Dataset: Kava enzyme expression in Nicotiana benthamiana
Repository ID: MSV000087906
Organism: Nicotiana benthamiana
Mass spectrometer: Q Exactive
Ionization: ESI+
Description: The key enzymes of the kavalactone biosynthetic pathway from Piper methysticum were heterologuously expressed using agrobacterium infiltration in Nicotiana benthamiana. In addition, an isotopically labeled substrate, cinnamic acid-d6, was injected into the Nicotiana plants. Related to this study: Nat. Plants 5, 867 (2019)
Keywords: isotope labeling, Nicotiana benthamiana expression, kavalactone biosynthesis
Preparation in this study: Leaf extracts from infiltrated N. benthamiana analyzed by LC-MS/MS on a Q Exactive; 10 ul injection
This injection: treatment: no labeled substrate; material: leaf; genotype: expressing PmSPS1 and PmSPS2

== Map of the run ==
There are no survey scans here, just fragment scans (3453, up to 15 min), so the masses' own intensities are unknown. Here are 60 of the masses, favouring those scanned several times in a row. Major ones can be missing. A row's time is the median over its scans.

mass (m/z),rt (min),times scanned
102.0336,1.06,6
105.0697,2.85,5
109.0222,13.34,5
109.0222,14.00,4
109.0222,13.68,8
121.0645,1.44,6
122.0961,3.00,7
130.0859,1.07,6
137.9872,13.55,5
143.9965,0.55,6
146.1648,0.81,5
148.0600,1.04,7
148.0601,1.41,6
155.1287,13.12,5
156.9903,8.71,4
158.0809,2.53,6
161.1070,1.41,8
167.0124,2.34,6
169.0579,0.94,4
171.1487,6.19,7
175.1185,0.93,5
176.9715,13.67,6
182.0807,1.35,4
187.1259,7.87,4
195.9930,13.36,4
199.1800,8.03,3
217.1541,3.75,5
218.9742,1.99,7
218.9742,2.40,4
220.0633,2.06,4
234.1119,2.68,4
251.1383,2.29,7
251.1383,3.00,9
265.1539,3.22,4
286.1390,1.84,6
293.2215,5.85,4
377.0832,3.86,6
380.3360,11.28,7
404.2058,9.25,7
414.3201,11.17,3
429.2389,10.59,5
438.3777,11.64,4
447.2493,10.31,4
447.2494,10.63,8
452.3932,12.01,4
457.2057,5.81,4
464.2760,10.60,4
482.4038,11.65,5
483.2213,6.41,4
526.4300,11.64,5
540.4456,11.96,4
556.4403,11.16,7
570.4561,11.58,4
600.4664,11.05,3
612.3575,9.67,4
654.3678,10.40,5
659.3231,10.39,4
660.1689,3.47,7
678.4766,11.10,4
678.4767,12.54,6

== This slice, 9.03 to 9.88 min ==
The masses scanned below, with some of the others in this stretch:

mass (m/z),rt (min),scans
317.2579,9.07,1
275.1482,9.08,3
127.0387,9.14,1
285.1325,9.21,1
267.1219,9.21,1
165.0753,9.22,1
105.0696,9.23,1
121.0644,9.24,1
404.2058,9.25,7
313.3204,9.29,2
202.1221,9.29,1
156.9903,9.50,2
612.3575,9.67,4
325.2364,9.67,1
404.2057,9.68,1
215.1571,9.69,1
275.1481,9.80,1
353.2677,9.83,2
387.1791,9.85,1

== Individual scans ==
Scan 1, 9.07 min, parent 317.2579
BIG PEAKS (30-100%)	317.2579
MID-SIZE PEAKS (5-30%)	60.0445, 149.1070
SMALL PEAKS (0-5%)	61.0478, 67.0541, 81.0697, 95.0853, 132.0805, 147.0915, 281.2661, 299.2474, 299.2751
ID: Ion formula C20H33N2O+; adduct and structure open.
Annotated peaks: m/z 60.0445 C2H6NO+; m/z 67.0541 C5H7+; m/z 81.0697 C6H9+; m/z 95.0853 C7H11+; m/z 132.0805 C9H10N+; m/z 147.0915 C9H11N2+; m/z 149.1070 C9H13N2+; m/z 299.2474 C20H31N2+ (H2O lost); m/z 317.2579 C20H33N2O+ (precursor)

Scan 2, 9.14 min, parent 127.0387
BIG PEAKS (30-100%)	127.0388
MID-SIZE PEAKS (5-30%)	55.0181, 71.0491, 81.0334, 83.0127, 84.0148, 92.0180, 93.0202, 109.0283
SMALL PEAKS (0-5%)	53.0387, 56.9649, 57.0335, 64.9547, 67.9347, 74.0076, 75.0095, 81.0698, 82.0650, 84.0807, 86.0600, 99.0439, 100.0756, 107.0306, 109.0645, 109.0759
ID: Ion formula C6H7O3+; adduct and structure open.
Annotated peaks: m/z 53.0387 C4H5+ (C2H2O3 lost); m/z 55.0181 C3H3O+ (C3H4O2 lost); m/z 57.0335 C3H5O+ (C3H2O2 lost); m/z 71.0491 C4H7O+ (C2O2 lost); m/z 81.0334 C5H5O+ (CH2O2 lost); m/z 83.0127 C4H3O2+ (C2H4O lost); m/z 99.0439 C5H7O2+ (CO lost); m/z 109.0283 C6H5O2+ (H2O lost); m/z 127.0388 C6H7O3+ (precursor)

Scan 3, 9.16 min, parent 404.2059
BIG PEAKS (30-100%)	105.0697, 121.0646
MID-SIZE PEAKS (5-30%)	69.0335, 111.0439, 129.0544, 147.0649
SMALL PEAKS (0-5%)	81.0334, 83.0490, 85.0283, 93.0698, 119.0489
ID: C22H30NO6+; most likely C22H26O6 as [M+NH4]+. No structure assigned.
Annotated peaks: m/z 69.0335 C4H5O+; m/z 93.0698 C7H9+; m/z 105.0697 C8H9+; m/z 111.0439 C6H7O2+; m/z 121.0646 C8H9O+; m/z 129.0544 C6H9O3+; m/z 147.0649 C6H11O4+
Chance of each structure for C22H26O6 [M+NH4]+: Cc1ccc(C2OC3COC(c4ccc(C)cc4)OC3C(C(O)CO)O2)cc1 0.47; Cc1ccc(C2OCC(C(O)C(O)C3COC(c4ccc(C)cc4)O3)O2)cc1 0.09; Cc1ccccc1C1OC2COC(c3ccccc3C)OC2C(C(O)CO)O1 0.04; Cc1ccc(C2OCC(C3OC(c4ccc(C)cc4)OC3C(O)CO)O2)cc1 0.03; none of these 0.37

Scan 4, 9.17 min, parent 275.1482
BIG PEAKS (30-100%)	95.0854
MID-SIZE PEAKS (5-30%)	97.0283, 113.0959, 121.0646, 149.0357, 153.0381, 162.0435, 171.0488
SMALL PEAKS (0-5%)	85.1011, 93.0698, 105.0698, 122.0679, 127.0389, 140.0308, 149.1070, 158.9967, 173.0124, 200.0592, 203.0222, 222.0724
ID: Ion formula C13H23O6+; adduct and structure open.
Annotated peaks: m/z 95.0854 C7H11+; m/z 97.0283 C5H5O2+; m/z 113.0959 C7H13O+; m/z 121.0646 C8H9O+

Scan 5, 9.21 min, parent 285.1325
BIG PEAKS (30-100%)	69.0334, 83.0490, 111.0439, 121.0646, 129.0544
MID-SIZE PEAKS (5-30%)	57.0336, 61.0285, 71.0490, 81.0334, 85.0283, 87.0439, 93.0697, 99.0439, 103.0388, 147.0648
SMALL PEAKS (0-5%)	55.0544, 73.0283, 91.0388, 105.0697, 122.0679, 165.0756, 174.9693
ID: C14H21O6+; most likely C14H20O6 as [M+H]+. No structure assigned.
Annotated peaks: m/z 57.0336 C3H5O+; m/z 61.0285 C2H5O2+; m/z 69.0334 C4H5O+; m/z 71.0490 C4H7O+; m/z 81.0334 C5H5O+; m/z 83.0490 C5H7O+; m/z 85.0283 C4H5O2+; m/z 87.0439 C4H7O2+; m/z 93.0697 C7H9+; m/z 99.0439 C5H7O2+; m/z 103.0388 C4H7O3+; m/z 105.0697 C8H9+; m/z 111.0439 C6H7O2+; m/z 121.0646 C8H9O+; m/z 129.0544 C6H9O3+; m/z 147.0648 C6H11O4+
Chance of each structure for C14H20O6 [M+H]+: Cc1ccc(C2OCC(O)C(C(O)C(O)CO)O2)cc1 0.11; Cc1ccc(C2OC(CO)C(O)C(C(O)CO)O2)cc1 0.09; OCC(O)C1OCc2ccccc2COC1C(O)CO 0.06; none of these 0.74

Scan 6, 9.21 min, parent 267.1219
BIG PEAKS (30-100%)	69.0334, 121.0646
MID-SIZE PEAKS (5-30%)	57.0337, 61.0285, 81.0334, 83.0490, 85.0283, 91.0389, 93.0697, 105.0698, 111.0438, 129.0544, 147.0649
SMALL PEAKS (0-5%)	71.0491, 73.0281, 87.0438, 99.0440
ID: Elutes with scan 5, and the two masses fit one molecule, C14H20O6, as [M+H]+ there and [M+H-H2O]+ here. So this ion is probably C14H19O5+.
Annotated peaks: m/z 57.0337 C3H5O+; m/z 61.0285 C2H5O2+; m/z 69.0334 C4H5O+; m/z 81.0334 C5H5O+; m/z 83.0490 C5H7O+; m/z 85.0283 C4H5O2+; m/z 91.0389 C3H7O3+; m/z 93.0697 C7H9+; m/z 99.0440 C5H7O2+; m/z 105.0698 C8H9+; m/z 111.0438 C6H7O2+; m/z 121.0646 C8H9O+; m/z 129.0544 C6H9O3+; m/z 147.0649 C6H11O4+
Chance of each structure for C14H20O6 [M+H-H2O]+: Cc1ccc(C2OC(CO)C(O)C(C(O)CO)O2)cc1 0.06; Cc1ccc(C2OCC(O)C(C(O)C(O)CO)O2)cc1 0.06; none of these 0.88

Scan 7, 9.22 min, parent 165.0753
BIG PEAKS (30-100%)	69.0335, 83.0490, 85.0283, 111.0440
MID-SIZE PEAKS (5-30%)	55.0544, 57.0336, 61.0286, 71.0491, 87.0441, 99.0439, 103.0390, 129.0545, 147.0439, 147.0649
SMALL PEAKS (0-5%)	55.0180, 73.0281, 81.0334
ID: Ion formula C6H13O5+; adduct and structure open.
Annotated peaks: m/z 55.0544 C4H7+; m/z 57.0336 C3H5O+; m/z 61.0286 C2H5O2+; m/z 69.0335 C4H5O+; m/z 71.0491 C4H7O+ (C2H6O4 lost); m/z 83.0490 C5H7O+; m/z 85.0283 C4H5O2+; m/z 87.0441 C4H7O2+ (C2H6O3 lost); m/z 99.0439 C5H7O2+; m/z 103.0390 C4H7O3+ (C2H6O2 lost); m/z 111.0440 C6H7O2+ (3 H2O lost); m/z 129.0545 C6H9O3+ (2 H2O lost); m/z 147.0649 C6H11O4+ (H2O lost)

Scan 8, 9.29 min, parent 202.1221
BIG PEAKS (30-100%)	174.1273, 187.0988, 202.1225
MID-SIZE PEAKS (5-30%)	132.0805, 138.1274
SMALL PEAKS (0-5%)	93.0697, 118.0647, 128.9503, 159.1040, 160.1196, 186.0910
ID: Ion formula C13H16NO+; adduct and structure open.
Annotated peaks: m/z 93.0697 C7H9+; m/z 118.0647 C8H8N+ (C5H8O lost); m/z 132.0805 C9H10N+ (C4H6O lost); m/z 174.1273 C12H16N+ (CO lost); m/z 186.0910 C12H12NO+ (CH4 lost); m/z 187.0988 C12H13NO+•; m/z 202.1225 C13H16NO+ (precursor)

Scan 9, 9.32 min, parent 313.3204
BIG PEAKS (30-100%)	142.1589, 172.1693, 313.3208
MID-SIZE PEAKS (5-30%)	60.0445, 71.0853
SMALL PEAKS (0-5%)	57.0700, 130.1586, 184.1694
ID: C19H41N2O+; most likely C19H40N2O as [M+H]+. No structure assigned.
Annotated peaks: m/z 60.0445 C2H6NO+; m/z 71.0853 C5H11+; m/z 130.1586 C8H20N+; m/z 142.1589 C9H20N+; m/z 172.1693 C10H22NO+; m/z 313.3208 C19H41N2O+ (precursor)
Chance of each structure for C19H40N2O [M+H]+: CCCCCCCCNCCC(=O)NCCCCCCCC (in silico) 0.10; none of these 0.90

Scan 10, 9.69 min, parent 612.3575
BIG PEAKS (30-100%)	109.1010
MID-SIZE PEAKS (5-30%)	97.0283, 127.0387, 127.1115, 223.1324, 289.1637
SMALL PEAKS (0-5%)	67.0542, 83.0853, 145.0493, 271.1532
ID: C28H54NO13+; most likely C28H50O13 as [M+NH4]+. No structure assigned. Class: Saccharolipids.
Annotated peaks: m/z 97.0283 C5H5O2+; m/z 109.1010 C8H13+; m/z 127.0387 C6H7O3+; m/z 127.1115 C8H15O+; m/z 223.1324 C13H19O3+; m/z 289.1637 C14H25O6+
Chance of each structure for C28H50O13 [M+NH4]+: CCCCCCCC(=O)OCC1OC(OC2(COC(=O)CCCCCCC)OC(CO)C(O)C2O)C(O)C(O)C1O 0.07; CCCCCCCC(=O)OCC1OC(OC2(CO)OC(COC(=O)CCCCCCC)C(O)C2O)C(O)C(O)C1O 0.07; CC(C)CCCCC(=O)OCC1OC(OC2(COC(=O)CCCCC(C)C)OC(CO)C(O)C2O)C(O)C(O)C1O (in silico) 0.05; CCCCCCCC(=O)OCC1OC(OC2(CO)OC(CO)C(O)C2OC(=O)CCCCCCC)C(O)C(O)C1O 0.05; CC(C)CCCCC(=O)OCC1OC(OC2(CO)OC(COC(=O)CCCCC(C)C)C(O)C2O)C(O)C(O)C1O (in silico) 0.04; none of these 0.72

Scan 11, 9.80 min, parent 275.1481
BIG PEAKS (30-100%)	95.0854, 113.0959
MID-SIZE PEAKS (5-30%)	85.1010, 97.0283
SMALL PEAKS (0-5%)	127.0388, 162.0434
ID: Ion formula C13H23O6+; adduct and structure open.
Annotated peaks: m/z 85.1010 C6H13+; m/z 95.0854 C7H11+; m/z 97.0283 C5H5O2+; m/z 113.0959 C7H13O+

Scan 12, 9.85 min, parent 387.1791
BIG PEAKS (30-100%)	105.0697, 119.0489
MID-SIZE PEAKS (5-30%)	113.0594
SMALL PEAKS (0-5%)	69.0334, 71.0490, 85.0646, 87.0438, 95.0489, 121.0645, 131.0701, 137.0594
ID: Ion formula C22H27O6+; adduct and structure open.
Annotated peaks: m/z 85.0646 C5H9O+; m/z 95.0489 C6H7O+; m/z 105.0697 C8H9+; m/z 113.0594 C6H9O2+; m/z 119.0489 C8H7O+; m/z 131.0701 C6H11O3+

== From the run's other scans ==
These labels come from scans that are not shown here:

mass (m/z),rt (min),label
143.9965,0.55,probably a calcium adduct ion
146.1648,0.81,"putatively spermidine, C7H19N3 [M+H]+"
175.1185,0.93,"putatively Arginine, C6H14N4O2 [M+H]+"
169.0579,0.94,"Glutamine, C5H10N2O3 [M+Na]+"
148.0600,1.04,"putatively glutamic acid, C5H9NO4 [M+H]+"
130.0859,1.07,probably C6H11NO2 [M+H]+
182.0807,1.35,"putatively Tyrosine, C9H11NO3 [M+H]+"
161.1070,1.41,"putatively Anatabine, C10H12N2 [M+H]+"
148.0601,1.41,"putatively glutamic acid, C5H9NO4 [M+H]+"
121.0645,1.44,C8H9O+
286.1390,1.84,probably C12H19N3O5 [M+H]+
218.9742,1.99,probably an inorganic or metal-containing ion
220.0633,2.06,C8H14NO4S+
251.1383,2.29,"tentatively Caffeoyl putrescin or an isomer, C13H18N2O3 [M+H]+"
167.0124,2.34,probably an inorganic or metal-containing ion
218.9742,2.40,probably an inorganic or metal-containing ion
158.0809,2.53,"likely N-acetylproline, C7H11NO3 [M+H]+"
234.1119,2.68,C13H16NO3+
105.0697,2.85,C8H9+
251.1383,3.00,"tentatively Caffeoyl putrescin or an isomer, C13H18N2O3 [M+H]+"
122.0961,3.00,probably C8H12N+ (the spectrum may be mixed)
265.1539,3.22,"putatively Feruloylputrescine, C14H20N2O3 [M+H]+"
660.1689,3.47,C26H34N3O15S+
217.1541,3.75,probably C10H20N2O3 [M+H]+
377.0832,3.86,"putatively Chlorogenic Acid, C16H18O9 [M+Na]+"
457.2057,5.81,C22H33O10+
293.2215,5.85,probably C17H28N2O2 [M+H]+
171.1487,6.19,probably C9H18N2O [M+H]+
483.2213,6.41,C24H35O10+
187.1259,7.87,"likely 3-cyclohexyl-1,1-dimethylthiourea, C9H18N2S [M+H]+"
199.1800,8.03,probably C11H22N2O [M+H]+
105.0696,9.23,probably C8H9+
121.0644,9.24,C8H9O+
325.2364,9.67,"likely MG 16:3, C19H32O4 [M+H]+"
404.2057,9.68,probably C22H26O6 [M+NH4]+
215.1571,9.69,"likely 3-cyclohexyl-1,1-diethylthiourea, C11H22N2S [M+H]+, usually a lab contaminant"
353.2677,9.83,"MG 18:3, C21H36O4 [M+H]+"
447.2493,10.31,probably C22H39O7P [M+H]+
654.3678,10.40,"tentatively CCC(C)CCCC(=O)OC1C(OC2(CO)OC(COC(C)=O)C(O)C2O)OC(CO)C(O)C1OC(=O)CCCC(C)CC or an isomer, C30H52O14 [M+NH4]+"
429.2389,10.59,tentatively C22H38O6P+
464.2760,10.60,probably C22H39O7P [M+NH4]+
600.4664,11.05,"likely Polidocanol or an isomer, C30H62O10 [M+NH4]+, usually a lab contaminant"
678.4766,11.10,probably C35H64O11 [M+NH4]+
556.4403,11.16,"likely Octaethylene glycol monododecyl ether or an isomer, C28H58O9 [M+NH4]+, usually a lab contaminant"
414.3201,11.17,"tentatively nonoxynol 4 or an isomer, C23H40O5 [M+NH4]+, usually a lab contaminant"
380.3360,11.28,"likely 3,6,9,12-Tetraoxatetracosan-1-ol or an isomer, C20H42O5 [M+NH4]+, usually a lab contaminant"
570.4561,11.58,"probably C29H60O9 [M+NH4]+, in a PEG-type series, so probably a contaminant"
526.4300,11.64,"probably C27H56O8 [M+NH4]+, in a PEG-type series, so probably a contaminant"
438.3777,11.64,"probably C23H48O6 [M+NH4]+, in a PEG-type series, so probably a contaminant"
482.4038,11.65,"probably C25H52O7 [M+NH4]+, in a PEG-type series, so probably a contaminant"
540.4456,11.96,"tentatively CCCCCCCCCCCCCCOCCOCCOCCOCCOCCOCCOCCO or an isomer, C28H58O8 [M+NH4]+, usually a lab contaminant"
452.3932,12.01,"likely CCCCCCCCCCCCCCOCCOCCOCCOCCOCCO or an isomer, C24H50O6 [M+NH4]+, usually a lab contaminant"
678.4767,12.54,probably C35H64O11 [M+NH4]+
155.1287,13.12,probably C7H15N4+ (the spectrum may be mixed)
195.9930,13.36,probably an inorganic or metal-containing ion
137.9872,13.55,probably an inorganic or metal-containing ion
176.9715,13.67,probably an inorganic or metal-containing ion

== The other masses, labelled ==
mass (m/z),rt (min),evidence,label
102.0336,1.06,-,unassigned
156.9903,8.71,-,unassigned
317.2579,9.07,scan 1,C20H33N2O+
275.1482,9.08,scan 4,C13H23O6+
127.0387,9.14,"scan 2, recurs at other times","C6H7O3+ (perhaps background, or a peak's tail)"
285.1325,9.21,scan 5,probably C14H20O6 [M+H]+
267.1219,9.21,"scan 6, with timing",probably [M+H-H2O]+ of the molecule that gives 285.1325 (C14H20O6)
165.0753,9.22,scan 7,C6H13O5+
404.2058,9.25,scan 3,probably C22H26O6 [M+NH4]+
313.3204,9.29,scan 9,probably C19H40N2O [M+H]+
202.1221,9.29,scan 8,C13H16NO+
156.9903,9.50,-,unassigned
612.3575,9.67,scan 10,probably C28H50O13 [M+NH4]+
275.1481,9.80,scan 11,C13H23O6+
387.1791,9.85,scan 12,C22H27O6+
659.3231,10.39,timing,probably [M+Na]+ of the molecule that gives 654.3678 (C30H52O14)
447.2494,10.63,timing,probably [M+H]+ of the molecule that gives 464.2760 (C22H39O7P)
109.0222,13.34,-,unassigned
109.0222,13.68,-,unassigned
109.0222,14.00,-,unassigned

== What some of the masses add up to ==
- At 9.21 min, 2 masses probably come from one molecule, C14H20O6: 285.1325 [M+H]+ and 267.1219 [M+H-H2O]+.
- At 10.40 min, 2 masses probably come from one molecule, tentatively CCC(C)CCCC(=O)OC1C(OC2(CO)OC(COC(C)=O)C(O)C2O)OC(CO)C(O)C1OC(=O)CCCC(C)CC or an isomer (C30H52O14): 654.3678 [M+NH4]+ and 659.3231 [M+Na]+.
- At 10.60 min, 2 masses probably come from one molecule, C22H39O7P: 464.2760 [M+NH4]+ and 447.2494 [M+H]+.